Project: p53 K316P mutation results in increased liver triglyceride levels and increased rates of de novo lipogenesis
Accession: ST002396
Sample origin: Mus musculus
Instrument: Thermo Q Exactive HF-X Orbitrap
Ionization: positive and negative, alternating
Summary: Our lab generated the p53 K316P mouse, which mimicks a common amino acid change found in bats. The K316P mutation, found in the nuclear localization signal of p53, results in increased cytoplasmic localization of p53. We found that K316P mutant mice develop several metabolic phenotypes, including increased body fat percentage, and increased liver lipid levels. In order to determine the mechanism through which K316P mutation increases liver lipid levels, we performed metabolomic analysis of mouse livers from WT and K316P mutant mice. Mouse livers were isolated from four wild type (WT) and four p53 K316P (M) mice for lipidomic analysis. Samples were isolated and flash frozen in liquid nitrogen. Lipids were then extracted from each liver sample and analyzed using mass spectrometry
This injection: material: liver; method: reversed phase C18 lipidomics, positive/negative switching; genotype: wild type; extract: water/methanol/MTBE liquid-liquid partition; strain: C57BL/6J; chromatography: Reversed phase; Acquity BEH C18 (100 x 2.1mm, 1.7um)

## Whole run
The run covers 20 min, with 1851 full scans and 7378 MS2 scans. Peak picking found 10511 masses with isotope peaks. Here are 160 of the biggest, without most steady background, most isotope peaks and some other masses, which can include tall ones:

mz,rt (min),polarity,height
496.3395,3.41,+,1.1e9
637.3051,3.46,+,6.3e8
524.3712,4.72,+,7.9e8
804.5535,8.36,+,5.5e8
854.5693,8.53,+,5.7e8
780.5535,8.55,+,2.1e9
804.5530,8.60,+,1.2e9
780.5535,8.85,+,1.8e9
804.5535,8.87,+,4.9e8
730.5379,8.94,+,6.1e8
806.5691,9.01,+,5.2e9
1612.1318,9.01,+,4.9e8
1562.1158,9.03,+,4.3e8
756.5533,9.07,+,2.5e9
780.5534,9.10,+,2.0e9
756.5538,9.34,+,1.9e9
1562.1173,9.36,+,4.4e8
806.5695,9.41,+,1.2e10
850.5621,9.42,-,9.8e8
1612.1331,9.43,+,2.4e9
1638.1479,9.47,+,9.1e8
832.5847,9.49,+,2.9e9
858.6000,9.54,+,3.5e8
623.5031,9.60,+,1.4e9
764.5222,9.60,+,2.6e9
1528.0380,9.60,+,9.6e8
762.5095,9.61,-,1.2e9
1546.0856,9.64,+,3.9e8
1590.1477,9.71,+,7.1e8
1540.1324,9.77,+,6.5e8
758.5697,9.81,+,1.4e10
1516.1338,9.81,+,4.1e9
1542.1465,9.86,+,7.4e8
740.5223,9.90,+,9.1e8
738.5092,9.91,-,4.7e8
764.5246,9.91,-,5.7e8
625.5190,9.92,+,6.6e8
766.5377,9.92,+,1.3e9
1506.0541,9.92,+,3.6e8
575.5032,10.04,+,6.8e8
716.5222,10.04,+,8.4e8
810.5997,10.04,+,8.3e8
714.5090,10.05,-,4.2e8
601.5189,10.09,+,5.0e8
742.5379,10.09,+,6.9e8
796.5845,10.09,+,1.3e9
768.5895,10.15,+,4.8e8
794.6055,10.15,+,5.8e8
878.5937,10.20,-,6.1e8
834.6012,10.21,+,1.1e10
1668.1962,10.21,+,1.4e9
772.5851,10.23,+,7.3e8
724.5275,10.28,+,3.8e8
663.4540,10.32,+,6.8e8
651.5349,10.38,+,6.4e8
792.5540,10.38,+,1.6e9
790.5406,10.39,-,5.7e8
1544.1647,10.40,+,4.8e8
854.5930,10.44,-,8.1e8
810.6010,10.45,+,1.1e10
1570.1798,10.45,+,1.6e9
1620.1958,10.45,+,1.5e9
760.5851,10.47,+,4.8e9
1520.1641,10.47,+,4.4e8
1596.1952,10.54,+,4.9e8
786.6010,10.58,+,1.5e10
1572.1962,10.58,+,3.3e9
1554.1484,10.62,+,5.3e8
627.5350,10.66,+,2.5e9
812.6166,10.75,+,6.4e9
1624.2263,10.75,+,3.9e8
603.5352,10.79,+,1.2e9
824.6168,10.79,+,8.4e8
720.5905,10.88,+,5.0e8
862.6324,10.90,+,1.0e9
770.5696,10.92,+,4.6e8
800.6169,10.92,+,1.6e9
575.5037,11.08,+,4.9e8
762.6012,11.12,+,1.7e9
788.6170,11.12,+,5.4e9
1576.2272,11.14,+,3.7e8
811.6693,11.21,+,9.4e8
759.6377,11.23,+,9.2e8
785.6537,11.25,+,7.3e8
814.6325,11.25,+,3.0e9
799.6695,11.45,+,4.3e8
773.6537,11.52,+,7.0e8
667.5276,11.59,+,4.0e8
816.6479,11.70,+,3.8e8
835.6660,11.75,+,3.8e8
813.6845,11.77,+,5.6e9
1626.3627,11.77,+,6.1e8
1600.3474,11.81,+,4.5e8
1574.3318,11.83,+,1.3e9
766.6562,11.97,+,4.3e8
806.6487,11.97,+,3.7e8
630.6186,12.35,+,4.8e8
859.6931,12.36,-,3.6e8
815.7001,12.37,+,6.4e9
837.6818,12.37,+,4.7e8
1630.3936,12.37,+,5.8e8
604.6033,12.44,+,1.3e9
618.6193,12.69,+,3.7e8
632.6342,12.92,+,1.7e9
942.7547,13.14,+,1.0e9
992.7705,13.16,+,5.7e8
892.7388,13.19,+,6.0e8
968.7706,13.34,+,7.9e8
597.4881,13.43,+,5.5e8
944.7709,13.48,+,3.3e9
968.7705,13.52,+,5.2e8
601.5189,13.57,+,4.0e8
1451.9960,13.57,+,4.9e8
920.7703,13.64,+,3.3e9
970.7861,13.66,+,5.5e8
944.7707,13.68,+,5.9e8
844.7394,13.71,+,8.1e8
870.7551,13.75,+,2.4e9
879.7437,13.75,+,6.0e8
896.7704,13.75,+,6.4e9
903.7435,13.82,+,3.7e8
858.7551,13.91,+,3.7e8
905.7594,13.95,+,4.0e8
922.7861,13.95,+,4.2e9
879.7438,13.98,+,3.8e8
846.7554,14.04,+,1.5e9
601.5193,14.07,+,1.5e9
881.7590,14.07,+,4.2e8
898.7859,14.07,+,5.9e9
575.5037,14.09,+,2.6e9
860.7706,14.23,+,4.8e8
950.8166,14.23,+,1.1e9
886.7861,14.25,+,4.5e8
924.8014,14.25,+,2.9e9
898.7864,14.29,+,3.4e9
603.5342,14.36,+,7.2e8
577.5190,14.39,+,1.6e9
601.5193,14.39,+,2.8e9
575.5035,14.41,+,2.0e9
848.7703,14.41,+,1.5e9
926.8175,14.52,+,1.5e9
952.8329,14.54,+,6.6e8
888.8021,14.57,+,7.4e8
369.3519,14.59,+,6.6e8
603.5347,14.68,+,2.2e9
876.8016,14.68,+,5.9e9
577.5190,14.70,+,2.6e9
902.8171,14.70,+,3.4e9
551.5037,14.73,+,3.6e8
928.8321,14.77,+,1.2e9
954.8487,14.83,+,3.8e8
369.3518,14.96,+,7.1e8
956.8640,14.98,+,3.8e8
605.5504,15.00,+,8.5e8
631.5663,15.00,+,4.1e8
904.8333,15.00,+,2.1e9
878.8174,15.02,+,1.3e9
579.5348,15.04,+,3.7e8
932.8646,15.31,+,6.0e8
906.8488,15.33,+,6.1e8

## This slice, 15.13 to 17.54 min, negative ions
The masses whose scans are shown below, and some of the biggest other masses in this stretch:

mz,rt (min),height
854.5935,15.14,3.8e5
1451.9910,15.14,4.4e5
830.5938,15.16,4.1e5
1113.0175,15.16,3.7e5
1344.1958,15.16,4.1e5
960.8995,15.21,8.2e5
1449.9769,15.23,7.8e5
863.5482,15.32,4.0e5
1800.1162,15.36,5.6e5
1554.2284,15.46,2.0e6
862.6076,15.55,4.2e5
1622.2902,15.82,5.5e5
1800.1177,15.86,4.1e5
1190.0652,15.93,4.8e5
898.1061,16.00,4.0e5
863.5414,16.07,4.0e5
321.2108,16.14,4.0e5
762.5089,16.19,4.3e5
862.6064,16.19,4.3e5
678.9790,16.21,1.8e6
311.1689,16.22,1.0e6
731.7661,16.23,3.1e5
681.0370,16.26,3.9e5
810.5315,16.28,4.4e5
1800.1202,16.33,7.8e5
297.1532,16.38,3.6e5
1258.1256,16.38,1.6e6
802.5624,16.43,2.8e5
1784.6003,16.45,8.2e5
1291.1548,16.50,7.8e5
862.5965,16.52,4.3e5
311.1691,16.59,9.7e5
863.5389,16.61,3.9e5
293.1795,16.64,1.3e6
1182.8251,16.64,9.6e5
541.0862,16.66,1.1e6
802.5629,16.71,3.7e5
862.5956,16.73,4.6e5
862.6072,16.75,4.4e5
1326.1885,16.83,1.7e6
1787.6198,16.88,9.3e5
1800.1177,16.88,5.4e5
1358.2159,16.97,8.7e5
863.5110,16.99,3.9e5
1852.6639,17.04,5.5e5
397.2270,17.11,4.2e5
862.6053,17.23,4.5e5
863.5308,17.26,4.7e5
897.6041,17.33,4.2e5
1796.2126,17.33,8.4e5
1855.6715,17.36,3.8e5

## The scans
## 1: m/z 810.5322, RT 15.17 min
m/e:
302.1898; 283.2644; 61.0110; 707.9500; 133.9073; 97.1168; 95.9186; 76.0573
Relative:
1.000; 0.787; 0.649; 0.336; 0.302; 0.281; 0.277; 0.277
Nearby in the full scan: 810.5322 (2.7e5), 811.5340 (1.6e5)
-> Best ion formula, uncertain: C44H77NO10P-. This scan alone may not settle the call. Some main peaks are unassigned, so the spectrum may be mixed.

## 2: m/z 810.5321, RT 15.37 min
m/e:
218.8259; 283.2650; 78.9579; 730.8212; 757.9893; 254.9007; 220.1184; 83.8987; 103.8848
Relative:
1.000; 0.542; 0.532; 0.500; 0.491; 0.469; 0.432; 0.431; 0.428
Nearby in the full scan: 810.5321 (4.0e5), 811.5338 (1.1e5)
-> Best ion formula, uncertain: C44H77NO10P-. This scan alone may not settle the call. Some main peaks are unassigned, so the spectrum may be mixed.

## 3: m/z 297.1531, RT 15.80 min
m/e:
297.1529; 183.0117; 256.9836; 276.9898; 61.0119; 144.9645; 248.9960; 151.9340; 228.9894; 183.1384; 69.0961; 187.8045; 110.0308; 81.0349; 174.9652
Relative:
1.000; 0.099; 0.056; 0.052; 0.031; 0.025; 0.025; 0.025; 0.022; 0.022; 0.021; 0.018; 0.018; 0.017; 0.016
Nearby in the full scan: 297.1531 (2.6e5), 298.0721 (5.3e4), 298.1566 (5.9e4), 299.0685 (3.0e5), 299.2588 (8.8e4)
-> Likely formula C16H26O3S ([M-H]-, ion C16H25O3S-).

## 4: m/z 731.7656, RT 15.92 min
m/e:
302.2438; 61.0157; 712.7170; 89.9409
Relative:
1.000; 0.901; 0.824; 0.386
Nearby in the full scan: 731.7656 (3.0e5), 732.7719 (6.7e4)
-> Best ion formula, uncertain: C50H99O2-. Some main peaks are unassigned, so the spectrum may be mixed.

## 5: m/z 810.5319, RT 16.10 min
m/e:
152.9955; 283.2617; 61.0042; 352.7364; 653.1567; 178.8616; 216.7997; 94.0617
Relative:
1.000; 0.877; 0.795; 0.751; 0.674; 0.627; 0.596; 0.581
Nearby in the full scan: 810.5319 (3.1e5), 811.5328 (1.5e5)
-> Best ion formula, uncertain: C44H77NO10P-. This scan alone may not settle the call. Some main peaks are unassigned, so the spectrum may be mixed.

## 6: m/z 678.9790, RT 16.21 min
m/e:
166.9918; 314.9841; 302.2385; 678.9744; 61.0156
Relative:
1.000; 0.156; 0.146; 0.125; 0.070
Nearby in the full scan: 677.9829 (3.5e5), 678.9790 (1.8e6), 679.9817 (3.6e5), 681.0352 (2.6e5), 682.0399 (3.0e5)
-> Tentative formulas, best first: C17H16N2O25P- 0.15.

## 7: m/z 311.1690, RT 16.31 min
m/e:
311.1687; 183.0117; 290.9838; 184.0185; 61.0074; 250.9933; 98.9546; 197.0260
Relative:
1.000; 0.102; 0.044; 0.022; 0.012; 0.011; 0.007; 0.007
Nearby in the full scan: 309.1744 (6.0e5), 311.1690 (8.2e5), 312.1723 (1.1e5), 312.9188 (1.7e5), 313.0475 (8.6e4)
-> The ion is C17H27O3S-.

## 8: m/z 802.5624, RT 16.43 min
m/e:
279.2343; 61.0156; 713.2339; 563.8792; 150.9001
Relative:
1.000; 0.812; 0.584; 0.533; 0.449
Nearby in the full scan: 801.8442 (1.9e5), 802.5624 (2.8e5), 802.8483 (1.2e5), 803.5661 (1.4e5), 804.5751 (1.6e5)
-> Likely the lipid PC 34:2 (C42H80NO8P, [M+HCOO]-).

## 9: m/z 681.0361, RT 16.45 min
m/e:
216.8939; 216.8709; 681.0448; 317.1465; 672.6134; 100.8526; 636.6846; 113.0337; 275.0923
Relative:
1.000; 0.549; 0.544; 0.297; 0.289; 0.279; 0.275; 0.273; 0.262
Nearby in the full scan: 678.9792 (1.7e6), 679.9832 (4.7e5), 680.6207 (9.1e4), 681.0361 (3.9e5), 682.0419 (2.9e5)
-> Reads as inorganic or metal-containing ion. Confidence 0.65.

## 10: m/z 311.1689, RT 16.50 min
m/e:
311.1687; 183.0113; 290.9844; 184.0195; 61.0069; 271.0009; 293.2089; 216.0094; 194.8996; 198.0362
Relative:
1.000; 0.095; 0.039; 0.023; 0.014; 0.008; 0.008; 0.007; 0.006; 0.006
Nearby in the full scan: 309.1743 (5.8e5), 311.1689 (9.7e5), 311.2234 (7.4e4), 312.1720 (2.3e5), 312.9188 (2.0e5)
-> The ion is C17H27O3S-.

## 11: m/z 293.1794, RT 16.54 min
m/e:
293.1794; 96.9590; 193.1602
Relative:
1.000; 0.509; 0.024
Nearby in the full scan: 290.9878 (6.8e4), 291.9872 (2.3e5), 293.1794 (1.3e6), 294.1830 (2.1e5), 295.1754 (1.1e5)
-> Likely formula C14H30O4S ([M-H]-, ion C14H29O4S-).

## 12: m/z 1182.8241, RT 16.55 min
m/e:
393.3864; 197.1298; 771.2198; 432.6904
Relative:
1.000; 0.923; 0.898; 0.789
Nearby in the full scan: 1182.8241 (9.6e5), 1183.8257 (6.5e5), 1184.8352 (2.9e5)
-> Best ion formula, uncertain: C62H108N11O11-. This ion alone may not settle the call. Confidence 0.66.
Assigned peaks:
  197.1298: C10H17N2O2-
  393.3864: C25H49N2O-

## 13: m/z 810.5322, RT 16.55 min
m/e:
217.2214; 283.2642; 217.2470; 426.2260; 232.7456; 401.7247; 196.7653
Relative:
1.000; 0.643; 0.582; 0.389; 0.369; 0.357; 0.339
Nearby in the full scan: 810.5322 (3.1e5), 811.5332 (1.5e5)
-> Best ion formula, uncertain: C44H77NO10P-. This scan alone may not settle the call. Some main peaks are unassigned, so the spectrum may be mixed.

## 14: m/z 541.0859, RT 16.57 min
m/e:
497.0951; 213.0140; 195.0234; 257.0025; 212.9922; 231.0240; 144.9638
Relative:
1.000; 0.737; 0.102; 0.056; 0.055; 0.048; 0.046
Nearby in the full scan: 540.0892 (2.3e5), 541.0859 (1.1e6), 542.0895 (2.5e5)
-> Tentative formulas, best first: C30H16F3N2O3S- 0.22.

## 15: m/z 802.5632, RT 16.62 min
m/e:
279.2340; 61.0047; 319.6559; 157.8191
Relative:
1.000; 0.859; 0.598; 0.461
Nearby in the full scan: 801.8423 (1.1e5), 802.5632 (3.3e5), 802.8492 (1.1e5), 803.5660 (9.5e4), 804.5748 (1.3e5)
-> Best ion formula, uncertain: C43H81NO10P-. Some main peaks are unassigned, so the spectrum may be mixed.

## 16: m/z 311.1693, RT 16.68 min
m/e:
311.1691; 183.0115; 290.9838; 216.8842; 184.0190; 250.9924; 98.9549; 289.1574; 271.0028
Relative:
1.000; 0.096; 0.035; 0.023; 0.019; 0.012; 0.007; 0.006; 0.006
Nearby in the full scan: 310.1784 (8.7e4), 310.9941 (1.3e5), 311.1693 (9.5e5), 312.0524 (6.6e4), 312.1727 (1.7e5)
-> The ion is C17H27O3S-.

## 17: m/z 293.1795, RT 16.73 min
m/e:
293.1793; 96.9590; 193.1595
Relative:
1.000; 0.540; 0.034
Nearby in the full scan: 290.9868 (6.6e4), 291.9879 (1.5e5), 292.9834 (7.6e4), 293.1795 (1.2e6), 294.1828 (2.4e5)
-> Likely formula C14H30O4S ([M-H]-, ion C14H29O4S-).

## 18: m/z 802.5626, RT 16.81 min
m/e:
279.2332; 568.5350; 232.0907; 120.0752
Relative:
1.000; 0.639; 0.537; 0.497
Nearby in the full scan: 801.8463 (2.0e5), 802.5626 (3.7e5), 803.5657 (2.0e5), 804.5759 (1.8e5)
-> Likely the lipid PC 34:2 (C42H80NO8P, [M+HCOO]-). Confidence 0.81.
Assigned peaks:
  279.2332: C18H31O2-
  568.5350: C35H70NO4-

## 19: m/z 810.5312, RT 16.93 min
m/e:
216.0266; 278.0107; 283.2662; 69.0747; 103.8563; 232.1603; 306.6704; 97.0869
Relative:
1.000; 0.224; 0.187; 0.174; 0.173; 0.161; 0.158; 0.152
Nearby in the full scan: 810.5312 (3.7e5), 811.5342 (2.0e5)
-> Best ion formula, uncertain: C44H77NO10P-. This scan alone may not settle the call.

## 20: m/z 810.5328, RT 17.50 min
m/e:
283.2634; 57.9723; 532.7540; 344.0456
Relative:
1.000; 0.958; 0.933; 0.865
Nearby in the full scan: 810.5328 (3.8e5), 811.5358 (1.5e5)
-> Best ion formula, uncertain: C44H77NO10P-. This scan alone may not settle the call. Some main peaks are unassigned, so the spectrum may be mixed.

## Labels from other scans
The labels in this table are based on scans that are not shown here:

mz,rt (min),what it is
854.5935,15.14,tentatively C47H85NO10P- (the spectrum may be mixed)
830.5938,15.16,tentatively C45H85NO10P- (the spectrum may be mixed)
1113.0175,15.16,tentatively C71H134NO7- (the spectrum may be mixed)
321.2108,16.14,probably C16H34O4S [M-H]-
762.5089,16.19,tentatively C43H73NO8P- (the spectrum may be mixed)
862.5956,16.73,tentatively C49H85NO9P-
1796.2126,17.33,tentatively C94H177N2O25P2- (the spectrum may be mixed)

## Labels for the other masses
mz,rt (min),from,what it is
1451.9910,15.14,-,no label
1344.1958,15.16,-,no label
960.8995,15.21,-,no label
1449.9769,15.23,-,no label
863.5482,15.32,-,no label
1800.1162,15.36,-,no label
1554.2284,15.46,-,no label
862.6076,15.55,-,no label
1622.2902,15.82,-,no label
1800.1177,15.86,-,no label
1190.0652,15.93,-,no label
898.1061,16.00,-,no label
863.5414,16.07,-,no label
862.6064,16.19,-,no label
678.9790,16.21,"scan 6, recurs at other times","no label (perhaps background, or a peak's tail)"
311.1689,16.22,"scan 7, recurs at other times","probably C17H27O3S- (perhaps background, or a peak's tail)"
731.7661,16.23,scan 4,tentatively C50H99O2- (the spectrum may be mixed)
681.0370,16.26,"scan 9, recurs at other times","probably an inorganic or metal-containing ion (perhaps background, or a peak's tail)"
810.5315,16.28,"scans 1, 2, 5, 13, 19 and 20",tentatively C44H77NO10P- (the spectrum may be mixed)
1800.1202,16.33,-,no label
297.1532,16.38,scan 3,probably C16H26O3S [M-H]-
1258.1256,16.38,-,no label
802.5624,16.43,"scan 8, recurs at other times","likely PC 34:2, C42H80NO8P [M+HCOO]- (perhaps background, or a peak's tail)"
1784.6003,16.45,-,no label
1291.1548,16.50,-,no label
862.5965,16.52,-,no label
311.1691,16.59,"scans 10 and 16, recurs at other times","probably C17H27O3S- (perhaps background, or a peak's tail)"
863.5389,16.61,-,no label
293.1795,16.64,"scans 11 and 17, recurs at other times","probably C14H30O4S [M-H]- (perhaps background, or a peak's tail)"
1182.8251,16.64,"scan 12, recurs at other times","tentatively C62H108N11O11- (perhaps background, or a peak's tail)"
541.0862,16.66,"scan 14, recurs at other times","no label (perhaps background, or a peak's tail)"
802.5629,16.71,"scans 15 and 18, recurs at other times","likely PC 34:2, C42H80NO8P [M+HCOO]- (perhaps background, or a peak's tail)"
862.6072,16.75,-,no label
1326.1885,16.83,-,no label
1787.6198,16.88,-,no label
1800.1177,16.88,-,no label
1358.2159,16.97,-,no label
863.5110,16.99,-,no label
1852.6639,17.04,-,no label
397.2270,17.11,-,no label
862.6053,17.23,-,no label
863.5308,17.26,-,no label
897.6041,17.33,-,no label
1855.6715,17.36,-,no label